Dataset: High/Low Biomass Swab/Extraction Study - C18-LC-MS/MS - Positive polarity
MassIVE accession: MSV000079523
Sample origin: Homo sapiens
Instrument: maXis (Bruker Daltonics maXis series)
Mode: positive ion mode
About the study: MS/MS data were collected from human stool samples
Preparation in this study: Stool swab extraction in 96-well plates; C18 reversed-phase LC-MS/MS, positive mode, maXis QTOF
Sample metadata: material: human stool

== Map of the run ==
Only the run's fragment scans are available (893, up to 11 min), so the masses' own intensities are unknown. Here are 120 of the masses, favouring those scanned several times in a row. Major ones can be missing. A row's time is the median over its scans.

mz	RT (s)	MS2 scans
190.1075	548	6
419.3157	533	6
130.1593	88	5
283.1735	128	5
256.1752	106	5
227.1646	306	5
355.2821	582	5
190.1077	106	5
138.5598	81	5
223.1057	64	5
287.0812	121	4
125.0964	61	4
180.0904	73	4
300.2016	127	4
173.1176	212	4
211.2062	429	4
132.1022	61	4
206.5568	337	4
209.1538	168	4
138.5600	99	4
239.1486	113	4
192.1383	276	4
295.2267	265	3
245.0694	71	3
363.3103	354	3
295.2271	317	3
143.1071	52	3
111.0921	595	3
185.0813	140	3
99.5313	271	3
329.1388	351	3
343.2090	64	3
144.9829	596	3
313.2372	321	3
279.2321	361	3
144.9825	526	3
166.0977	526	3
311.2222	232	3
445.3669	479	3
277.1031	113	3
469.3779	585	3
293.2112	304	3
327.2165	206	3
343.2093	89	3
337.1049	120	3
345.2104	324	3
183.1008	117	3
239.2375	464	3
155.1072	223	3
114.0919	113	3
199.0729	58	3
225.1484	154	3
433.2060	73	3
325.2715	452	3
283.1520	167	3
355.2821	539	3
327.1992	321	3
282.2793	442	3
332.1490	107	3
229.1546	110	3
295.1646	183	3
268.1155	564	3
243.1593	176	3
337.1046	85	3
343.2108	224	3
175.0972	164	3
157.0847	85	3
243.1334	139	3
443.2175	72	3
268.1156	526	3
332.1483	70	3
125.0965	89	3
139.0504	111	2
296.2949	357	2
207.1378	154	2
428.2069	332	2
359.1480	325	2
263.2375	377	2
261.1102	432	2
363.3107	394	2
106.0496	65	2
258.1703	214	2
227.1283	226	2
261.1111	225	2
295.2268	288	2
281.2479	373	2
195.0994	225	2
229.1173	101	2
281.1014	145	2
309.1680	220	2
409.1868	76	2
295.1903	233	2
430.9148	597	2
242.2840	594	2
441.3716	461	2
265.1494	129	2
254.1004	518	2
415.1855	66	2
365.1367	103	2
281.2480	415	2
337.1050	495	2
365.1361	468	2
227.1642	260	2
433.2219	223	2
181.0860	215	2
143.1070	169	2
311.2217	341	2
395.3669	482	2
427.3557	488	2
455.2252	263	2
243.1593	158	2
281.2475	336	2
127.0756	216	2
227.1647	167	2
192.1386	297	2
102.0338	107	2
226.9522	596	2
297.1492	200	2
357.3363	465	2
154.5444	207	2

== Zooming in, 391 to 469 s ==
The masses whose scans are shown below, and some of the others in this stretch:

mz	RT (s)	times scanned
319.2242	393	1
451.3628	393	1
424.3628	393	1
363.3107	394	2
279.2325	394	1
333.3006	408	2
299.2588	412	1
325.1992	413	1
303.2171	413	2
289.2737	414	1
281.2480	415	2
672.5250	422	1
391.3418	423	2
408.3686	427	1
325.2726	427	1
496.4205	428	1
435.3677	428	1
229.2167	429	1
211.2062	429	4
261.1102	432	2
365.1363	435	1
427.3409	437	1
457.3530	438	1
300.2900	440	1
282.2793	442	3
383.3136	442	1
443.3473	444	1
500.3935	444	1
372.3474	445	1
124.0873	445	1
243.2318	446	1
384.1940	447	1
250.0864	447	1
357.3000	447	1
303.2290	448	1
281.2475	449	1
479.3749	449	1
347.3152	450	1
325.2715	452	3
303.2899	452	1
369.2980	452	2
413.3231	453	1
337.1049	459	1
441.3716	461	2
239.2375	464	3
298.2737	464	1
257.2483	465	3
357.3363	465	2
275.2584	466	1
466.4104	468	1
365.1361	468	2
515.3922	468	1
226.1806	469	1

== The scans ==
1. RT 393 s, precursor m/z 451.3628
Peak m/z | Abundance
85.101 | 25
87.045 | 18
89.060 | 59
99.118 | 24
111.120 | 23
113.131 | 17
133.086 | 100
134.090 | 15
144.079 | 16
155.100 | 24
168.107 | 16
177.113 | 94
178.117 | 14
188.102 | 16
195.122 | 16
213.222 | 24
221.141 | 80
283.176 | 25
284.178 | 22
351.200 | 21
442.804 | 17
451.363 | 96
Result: Ion C24H51O7+, likely [M+H]+ of C24H50O7; structure open. Likely class: Organooxygen compounds.
Peaks:
85.101 = C6H13+
87.045 = C4H7O2+
99.118 = C7H15+
195.122 = C8H19O5+
213.222 = C14H29O+
283.176 = C12H27O7+
451.363 = C24H51O7+ (precursor)
Candidates for C24H50O7 [M+H]+, with the chance of each:
Hexaethylene glycol monododecyl ether, CCCCCCCCCCCCOCCOCCOCCOCCOCCOCCO, p=0.46
other, p=0.54

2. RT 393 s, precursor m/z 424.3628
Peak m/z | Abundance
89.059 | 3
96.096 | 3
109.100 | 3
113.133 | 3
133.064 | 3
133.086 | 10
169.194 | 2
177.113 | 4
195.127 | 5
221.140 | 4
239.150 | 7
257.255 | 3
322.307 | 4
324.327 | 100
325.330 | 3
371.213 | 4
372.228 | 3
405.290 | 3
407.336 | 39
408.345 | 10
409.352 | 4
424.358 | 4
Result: Ion formula C22H50NO6+; adduct and structure open. Likely class: Organooxygen compounds.
Peaks:
239.150 = C10H23O6+
324.327 = C21H42NO+
407.336 = C22H47O6+ loss of NH3

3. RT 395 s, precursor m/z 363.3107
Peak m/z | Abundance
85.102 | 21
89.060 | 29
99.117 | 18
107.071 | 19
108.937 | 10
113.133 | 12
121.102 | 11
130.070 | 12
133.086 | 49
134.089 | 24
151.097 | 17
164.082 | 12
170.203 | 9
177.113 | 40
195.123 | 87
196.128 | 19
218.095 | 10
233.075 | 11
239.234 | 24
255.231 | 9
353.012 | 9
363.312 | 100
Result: [M+H]+ of C20H42O5; a weak lead is 3,6,9,12-Tetraoxatetracosan-1-ol, CCCCCCCCCCCCOCCOCCOCCOCCO or something close to it. Likely class: Organooxygen compounds.
Peaks:
85.102 = C6H13+
99.117 = C7H15+
107.071 = C4H11O3+
113.133 = C8H17+
121.102 = C9H13+
151.097 = C6H15O4+
195.123 = C8H19O5+
363.312 = C20H43O5+ (precursor)
Candidates for C20H42O5 [M+H]+, with the chance of each:
3,6,9,12-Tetraoxatetracosan-1-ol, CCCCCCCCCCCCOCCOCCOCCOCCO, p=0.23
other, p=0.77

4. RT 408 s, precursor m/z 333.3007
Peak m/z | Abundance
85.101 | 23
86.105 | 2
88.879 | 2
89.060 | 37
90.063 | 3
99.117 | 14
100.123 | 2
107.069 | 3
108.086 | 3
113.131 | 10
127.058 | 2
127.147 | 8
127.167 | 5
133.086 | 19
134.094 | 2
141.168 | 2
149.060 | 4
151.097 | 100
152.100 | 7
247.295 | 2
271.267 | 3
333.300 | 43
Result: [M+H]+ of C19H40O4; a weak lead is 2-[2-(2-tridecoxyethoxy)ethoxy]ethanol, CCCCCCCCCCCCCOCCOCCOCCO or something close to it. Likely class: Organooxygen compounds.
Peaks:
85.101 = C6H13+
99.117 = C7H15+
127.147 = C9H19+
151.097 = C6H15O4+
333.300 = C19H41O4+ (precursor)
Candidates for C19H40O4 [M+H]+, with the chance of each:
2-[2-(2-tridecoxyethoxy)ethoxy]ethanol, CCCCCCCCCCCCCOCCOCCOCCO, p=0.41
other, p=0.59

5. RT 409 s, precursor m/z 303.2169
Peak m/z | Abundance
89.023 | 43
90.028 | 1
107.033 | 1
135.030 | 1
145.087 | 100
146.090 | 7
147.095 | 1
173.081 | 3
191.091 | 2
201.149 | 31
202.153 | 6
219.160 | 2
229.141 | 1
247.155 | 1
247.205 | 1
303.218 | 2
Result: Ion C16H31O5+, likely [M+H]+ of C16H30O5; structure open. Likely class: Fatty Acyls.
Peaks:
89.023 = C3H5O3+
145.087 = C7H13O3+
201.149 = C11H21O3+
303.218 = C16H31O5+ (precursor)
Candidates for C16H30O5 [M+H]+, with the chance of each:
dibutyl 2-butoxybutanedioate, CCCCOC(=O)CC(OCCCC)C(=O)OCCCC, p=0.50
bis(2-methylpropyl) 2-(2-methylpropoxy)butanedioate, CC(C)COC(=O)CC(OCC(C)C)C(=O)OCC(C)C, p=0.15
other, p=0.35

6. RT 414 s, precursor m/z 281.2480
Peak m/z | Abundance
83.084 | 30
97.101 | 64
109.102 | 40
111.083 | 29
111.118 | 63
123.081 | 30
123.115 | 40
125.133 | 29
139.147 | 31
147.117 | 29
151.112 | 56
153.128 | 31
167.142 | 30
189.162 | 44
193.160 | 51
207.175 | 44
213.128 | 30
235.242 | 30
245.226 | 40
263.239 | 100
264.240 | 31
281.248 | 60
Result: Ion formula C18H33O2+; adduct and structure open.
Peaks:
97.101 = C7H13+
109.102 = C8H13+
111.118 = C8H15+
123.081 = C8H11O+
125.133 = C9H17+
139.147 = C10H19+
147.117 = C11H15+
151.112 = C10H15O+
153.128 = C10H17O+
167.142 = C11H19O+
193.160 = C13H21O+ loss of C5H12O
207.175 = C14H23O+ loss of C4H10O
235.242 = C17H31+ loss of CH2O2
245.226 = C18H29+ loss of 2 H2O
263.239 = C18H31O+ loss of H2O
281.248 = C18H33O2+ (precursor)

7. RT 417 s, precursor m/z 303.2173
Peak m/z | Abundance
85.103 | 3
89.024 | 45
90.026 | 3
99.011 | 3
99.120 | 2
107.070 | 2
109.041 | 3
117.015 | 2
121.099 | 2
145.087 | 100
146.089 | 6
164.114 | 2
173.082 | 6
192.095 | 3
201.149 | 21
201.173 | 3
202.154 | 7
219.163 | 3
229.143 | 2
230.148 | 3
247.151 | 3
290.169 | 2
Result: Likely dibutyl 2-butoxybutanedioate, CCCCOC(=O)CC(OCCCC)C(=O)OCCCC (C16H30O5, [M+H]+).
Peaks:
89.024 = C3H5O3+
145.087 = C7H13O3+
173.082 = C8H13O4+
201.149 = C11H21O3+
Candidates for C16H30O5 [M+H]+, with the chance of each:
dibutyl 2-butoxybutanedioate, CCCCOC(=O)CC(OCCCC)C(=O)OCCCC, p=0.70
bis(2-methylpropyl) 2-(2-methylpropoxy)butanedioate, CC(C)COC(=O)CC(OCC(C)C)C(=O)OCC(C)C, p=0.03
other, p=0.27

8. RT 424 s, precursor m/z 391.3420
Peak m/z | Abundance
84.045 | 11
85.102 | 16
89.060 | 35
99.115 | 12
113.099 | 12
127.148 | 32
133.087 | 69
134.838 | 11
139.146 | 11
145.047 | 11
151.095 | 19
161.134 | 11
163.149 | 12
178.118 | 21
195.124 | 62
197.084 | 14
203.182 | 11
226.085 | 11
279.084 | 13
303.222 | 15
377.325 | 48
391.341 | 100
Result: Best ion formula, uncertain: C22H47O5+.

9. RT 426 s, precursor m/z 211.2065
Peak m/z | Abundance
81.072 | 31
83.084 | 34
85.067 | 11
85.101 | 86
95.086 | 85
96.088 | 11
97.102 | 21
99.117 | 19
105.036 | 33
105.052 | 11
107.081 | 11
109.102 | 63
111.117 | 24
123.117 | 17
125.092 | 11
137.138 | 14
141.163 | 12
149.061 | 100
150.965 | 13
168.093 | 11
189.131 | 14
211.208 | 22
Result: Ion formula C14H27O+; adduct and structure open. This scan alone may not settle the call.

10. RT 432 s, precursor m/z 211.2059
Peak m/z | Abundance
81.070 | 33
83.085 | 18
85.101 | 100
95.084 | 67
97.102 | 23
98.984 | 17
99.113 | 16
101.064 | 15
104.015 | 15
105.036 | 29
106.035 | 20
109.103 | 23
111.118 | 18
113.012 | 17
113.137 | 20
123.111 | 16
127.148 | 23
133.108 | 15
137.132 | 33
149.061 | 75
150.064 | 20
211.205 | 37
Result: Best ion formula, uncertain: C14H27O+. Much of the strong signal is not assigned to this ion.

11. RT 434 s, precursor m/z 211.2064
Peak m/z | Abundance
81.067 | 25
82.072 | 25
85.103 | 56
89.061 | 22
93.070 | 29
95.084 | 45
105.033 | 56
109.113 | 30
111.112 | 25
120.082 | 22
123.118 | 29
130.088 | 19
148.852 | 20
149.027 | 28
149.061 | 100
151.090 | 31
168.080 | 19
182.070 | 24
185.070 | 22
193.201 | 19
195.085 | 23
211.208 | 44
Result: Small ions: 123.118 C9H15+.

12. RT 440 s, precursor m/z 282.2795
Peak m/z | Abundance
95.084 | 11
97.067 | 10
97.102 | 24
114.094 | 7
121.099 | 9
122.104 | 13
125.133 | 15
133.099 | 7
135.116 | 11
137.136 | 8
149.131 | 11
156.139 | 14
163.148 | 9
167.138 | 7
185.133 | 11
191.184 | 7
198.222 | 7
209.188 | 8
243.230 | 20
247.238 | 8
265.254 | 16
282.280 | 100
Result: Ion formula C18H36NO+; adduct and structure open.

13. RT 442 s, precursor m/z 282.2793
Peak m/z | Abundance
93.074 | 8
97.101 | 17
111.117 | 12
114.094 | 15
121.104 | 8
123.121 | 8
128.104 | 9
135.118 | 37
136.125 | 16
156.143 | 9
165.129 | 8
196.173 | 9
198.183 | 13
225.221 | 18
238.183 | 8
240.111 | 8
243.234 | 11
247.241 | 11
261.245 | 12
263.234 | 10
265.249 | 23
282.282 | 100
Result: Ion formula C18H36NO+; adduct and structure open.

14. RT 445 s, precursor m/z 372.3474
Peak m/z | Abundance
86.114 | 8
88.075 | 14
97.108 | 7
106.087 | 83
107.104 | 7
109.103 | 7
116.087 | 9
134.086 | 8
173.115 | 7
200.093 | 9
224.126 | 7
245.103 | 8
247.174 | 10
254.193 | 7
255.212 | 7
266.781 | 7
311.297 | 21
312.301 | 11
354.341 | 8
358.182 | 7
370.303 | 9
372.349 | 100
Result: Ion formula C22H46NO3+; adduct and structure open. Likely class: Fatty Acyls.
Peaks:
88.075 = C4H10NO+
106.087 = C4H12NO2+
311.297 = C20H39O2+ loss of C2H7NO
372.349 = C22H46NO3+ (precursor)
Candidates for C22H45NO3 [M+H]+, with the chance of each:
N,N-bis(2-hydroxyethyl)octadecanamide, CCCCCCCCCCCCCCCCCC(=O)N(CCO)CCO, p=0.20
2-(2-hydroxyethylamino)ethyl octadecanoate, CCCCCCCCCCCCCCCCCC(=O)OCCNCCO, p=0.04
other, p=0.76

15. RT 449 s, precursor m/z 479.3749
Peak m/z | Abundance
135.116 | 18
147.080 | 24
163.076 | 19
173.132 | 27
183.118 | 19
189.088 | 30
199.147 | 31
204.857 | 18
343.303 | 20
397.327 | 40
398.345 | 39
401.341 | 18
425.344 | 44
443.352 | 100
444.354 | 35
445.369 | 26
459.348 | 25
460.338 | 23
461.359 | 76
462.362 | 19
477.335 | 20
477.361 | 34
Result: Ion formula C29H51O5+; adduct and structure open.
Peaks:
135.116 = C10H15+
147.080 = C10H11O+
163.076 = C10H11O2+
173.132 = C13H17+
183.118 = C14H15+
199.147 = C15H19+
343.303 = C24H39O+
401.341 = C27H45O2+ loss of C2H6O3
425.344 = C29H45O2+ loss of 3 H2O
443.352 = C29H47O3+ loss of 2 H2O
461.359 = C29H49O4+ loss of H2O

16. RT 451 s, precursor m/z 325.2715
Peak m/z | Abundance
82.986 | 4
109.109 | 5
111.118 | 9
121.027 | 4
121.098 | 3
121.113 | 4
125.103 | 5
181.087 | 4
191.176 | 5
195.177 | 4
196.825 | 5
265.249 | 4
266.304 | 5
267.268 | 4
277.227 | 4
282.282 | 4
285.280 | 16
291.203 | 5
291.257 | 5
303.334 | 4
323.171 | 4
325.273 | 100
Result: Neutral losses: C2H4O2 to 265.249. Small ions: 111.118 C8H15+.

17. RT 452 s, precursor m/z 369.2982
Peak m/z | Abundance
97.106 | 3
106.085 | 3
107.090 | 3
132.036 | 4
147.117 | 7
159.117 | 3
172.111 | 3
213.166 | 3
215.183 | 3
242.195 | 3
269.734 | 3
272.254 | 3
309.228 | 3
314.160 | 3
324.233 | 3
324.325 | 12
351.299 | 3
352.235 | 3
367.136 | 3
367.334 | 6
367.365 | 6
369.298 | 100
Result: Best ion formula, uncertain: C20H42NaO4+. This ion alone may not settle the call.

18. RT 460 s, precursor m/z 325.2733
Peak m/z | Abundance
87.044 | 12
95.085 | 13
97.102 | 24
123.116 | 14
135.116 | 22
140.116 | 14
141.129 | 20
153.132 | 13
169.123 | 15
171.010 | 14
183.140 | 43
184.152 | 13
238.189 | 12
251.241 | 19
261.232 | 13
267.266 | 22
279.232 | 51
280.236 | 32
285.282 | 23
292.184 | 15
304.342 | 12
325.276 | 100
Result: Best ion formula, uncertain: C20H37O3+.

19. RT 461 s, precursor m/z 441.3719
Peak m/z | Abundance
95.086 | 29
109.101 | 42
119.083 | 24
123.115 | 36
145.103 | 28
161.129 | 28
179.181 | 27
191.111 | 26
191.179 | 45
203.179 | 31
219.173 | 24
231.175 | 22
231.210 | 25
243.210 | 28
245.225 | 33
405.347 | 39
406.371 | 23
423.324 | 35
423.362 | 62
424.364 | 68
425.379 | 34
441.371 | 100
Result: Best ion formula, uncertain: C30H49O2+.

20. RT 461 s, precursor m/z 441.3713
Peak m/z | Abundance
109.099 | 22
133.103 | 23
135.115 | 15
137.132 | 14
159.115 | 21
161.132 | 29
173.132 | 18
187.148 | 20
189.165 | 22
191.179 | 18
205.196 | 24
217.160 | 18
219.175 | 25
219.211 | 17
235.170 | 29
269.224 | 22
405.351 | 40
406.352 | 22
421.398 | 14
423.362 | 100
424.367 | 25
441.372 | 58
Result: Ion C30H49O2+, likely [M+H]+ of C30H48O2; structure open.
Peaks:
137.132 = C10H17+
161.132 = C12H17+
173.132 = C13H17+
187.148 = C14H19+
189.165 = C14H21+
191.179 = C14H23+
205.196 = C15H25+
217.160 = C15H21O+
219.175 = C15H23O+
219.211 = C16H27+
235.170 = C15H23O2+
405.351 = C30H45+ loss of 2 H2O
423.362 = C30H47O+ loss of H2O
441.372 = C30H49O2+ (precursor)

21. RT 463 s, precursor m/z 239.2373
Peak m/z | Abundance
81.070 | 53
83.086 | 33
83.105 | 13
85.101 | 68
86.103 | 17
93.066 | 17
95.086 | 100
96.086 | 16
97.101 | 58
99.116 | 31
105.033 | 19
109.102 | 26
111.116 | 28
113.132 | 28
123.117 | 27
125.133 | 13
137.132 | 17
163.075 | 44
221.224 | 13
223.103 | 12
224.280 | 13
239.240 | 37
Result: Ion formula C16H31O+; adduct and structure open. Likely class: Fatty Acyls.
Peaks:
81.070 = C6H9+
83.086 = C6H11+
85.101 = C6H13+
95.086 = C7H11+
97.101 = C7H13+
99.116 = C7H15+
109.102 = C8H13+
111.116 = C8H15+
113.132 = C8H17+
123.117 = C9H15+
125.133 = C9H17+
137.132 = C10H17+
239.240 = C16H31O+ (precursor)

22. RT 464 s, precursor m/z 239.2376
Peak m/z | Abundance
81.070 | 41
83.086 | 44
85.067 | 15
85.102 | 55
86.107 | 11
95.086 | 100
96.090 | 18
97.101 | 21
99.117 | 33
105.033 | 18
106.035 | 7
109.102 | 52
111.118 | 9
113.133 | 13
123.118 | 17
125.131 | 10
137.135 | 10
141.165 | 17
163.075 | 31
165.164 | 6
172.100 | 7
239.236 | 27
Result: Ion formula C16H31O+; adduct and structure open. Likely class: Fatty Acyls.
Peaks:
81.070 = C6H9+
83.086 = C6H11+
85.102 = C6H13+
95.086 = C7H11+
97.101 = C7H13+
99.117 = C7H15+
109.102 = C8H13+
111.118 = C8H15+
113.133 = C8H17+
123.118 = C9H15+
141.165 = C10H21+ loss of C6H10O
165.164 = C12H21+ loss of C4H10O
239.236 = C16H31O+ (precursor)

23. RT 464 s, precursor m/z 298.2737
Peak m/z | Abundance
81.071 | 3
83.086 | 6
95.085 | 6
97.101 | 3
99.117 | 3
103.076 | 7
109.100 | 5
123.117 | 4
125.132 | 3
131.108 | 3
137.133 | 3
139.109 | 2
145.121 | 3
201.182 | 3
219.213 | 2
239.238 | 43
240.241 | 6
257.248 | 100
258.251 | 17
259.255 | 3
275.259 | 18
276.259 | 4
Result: Ion formula C18H36NO2+; adduct and structure open.
Peaks:
83.086 = C6H11+
95.085 = C7H11+
103.076 = C5H11O2+
109.100 = C8H13+
239.238 = C16H31O+ loss of C2H5NO
257.248 = C16H33O2+ loss of C2H3N

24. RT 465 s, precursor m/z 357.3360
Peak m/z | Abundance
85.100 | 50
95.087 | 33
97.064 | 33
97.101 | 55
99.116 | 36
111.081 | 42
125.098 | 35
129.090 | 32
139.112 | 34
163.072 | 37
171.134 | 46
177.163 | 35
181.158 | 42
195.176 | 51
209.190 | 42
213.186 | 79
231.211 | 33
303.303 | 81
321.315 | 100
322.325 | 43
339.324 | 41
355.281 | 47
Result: Ion C22H45O3+, likely [M+H]+ of C22H44O3; structure open. Likely class: Fatty Acyls.
Peaks:
85.100 = C6H13+
95.087 = C7H11+
97.064 = C6H9O+
97.101 = C7H13+
99.116 = C7H15+
111.081 = C7H11O+
125.098 = C8H13O+
129.090 = C7H13O2+
139.112 = C9H15O+
177.163 = C13H21+
181.158 = C12H21O+
213.186 = C13H25O2+
303.303 = C22H39+ loss of 3 H2O
321.315 = C22H41O+ loss of 2 H2O
339.324 = C22H43O2+ loss of H2O

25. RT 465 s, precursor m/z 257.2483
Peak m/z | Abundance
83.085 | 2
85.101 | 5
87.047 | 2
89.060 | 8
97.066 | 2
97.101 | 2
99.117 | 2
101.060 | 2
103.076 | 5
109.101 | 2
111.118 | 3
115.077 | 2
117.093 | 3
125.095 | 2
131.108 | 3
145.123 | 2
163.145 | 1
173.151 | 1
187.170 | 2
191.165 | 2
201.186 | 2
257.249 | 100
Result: Ion formula C16H33O2+; adduct and structure open. Likely class: Fatty Acyls.
Peaks:
83.085 = C6H11+
85.101 = C6H13+
97.066 = C6H9O+
97.101 = C7H13+
99.117 = C7H15+
101.060 = C5H9O2+
103.076 = C5H11O2+
109.101 = C8H13+
111.118 = C8H15+
115.077 = C6H11O2+
125.095 = C8H13O+
131.108 = C7H15O2+
145.123 = C8H17O2+
187.170 = C11H23O2+ loss of C5H10
201.186 = C12H25O2+ loss of C4H8
257.249 = C16H33O2+ (precursor)

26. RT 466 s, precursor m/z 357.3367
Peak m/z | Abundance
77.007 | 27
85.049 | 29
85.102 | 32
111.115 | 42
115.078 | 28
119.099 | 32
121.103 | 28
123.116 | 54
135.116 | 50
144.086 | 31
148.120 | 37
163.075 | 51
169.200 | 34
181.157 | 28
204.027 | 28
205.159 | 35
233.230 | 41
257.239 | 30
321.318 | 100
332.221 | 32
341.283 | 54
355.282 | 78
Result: Best ion formula, uncertain: C22H45O3+. Much of the strong signal is not assigned to this ion.

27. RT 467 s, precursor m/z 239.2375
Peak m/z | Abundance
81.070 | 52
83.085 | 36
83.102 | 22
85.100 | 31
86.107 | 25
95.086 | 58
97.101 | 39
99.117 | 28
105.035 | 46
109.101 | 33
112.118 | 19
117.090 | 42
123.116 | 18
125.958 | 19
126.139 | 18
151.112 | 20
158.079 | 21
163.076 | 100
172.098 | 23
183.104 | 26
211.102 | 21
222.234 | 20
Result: Best ion formula, uncertain: C16H31O+.

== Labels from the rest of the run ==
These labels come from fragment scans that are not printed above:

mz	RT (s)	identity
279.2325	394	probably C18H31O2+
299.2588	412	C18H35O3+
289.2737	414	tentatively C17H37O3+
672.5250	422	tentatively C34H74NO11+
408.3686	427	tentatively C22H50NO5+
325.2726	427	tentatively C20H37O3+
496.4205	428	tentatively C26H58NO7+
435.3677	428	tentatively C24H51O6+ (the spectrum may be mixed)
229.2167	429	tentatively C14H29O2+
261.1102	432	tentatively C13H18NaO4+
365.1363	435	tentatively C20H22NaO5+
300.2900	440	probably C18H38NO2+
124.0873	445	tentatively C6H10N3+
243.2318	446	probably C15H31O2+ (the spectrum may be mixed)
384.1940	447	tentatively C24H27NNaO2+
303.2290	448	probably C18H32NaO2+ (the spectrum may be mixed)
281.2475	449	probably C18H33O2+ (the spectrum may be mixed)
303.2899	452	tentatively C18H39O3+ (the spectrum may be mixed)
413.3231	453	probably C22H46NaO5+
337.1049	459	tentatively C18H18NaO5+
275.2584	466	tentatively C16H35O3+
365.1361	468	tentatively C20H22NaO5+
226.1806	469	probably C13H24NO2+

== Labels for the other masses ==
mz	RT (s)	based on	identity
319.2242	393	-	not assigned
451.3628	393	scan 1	probably C24H50O7 [M+H]+
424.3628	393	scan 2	C22H50NO6+
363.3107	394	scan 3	tentatively 3,6,9,12-Tetraoxatetracosan-1-ol or an isomer, C20H42O5 [M+H]+, usually a lab contaminant
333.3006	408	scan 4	tentatively 2-[2-(2-tridecoxyethoxy)ethoxy]ethanol or an isomer, C19H40O4 [M+H]+, usually a lab contaminant
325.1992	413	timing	probably [M+Na]+ of the molecule that gives 303.2171 (likely dibutyl 2-butoxybutanedioate), usually a lab contaminant
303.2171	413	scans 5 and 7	likely dibutyl 2-butoxybutanedioate, C16H30O5 [M+H]+, usually a lab contaminant
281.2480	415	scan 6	C18H33O2+
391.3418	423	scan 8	tentatively C22H47O5+
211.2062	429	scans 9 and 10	probably C14H27O+
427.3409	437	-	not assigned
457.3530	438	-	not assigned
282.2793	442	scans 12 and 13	probably C18H36NO+
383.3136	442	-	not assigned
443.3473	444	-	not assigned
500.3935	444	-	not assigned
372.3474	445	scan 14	C22H46NO3+
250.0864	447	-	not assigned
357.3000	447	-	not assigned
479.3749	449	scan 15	C29H51O5+
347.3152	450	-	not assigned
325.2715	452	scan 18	tentatively C20H37O3+
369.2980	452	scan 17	tentatively C20H42NaO4+
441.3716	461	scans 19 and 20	probably C30H48O2 [M+H]+
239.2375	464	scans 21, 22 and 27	C16H31O+
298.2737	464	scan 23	C18H36NO2+
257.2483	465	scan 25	C16H33O2+
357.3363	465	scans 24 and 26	probably C22H44O3 [M+H]+
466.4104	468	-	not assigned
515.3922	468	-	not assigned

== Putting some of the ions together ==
- At 413 s, 2 masses probably come from one molecule, likely dibutyl 2-butoxybutanedioate (C16H30O5), usually a lab contaminant: 303.2171 [M+H]+ and 325.1992 [M+Na]+.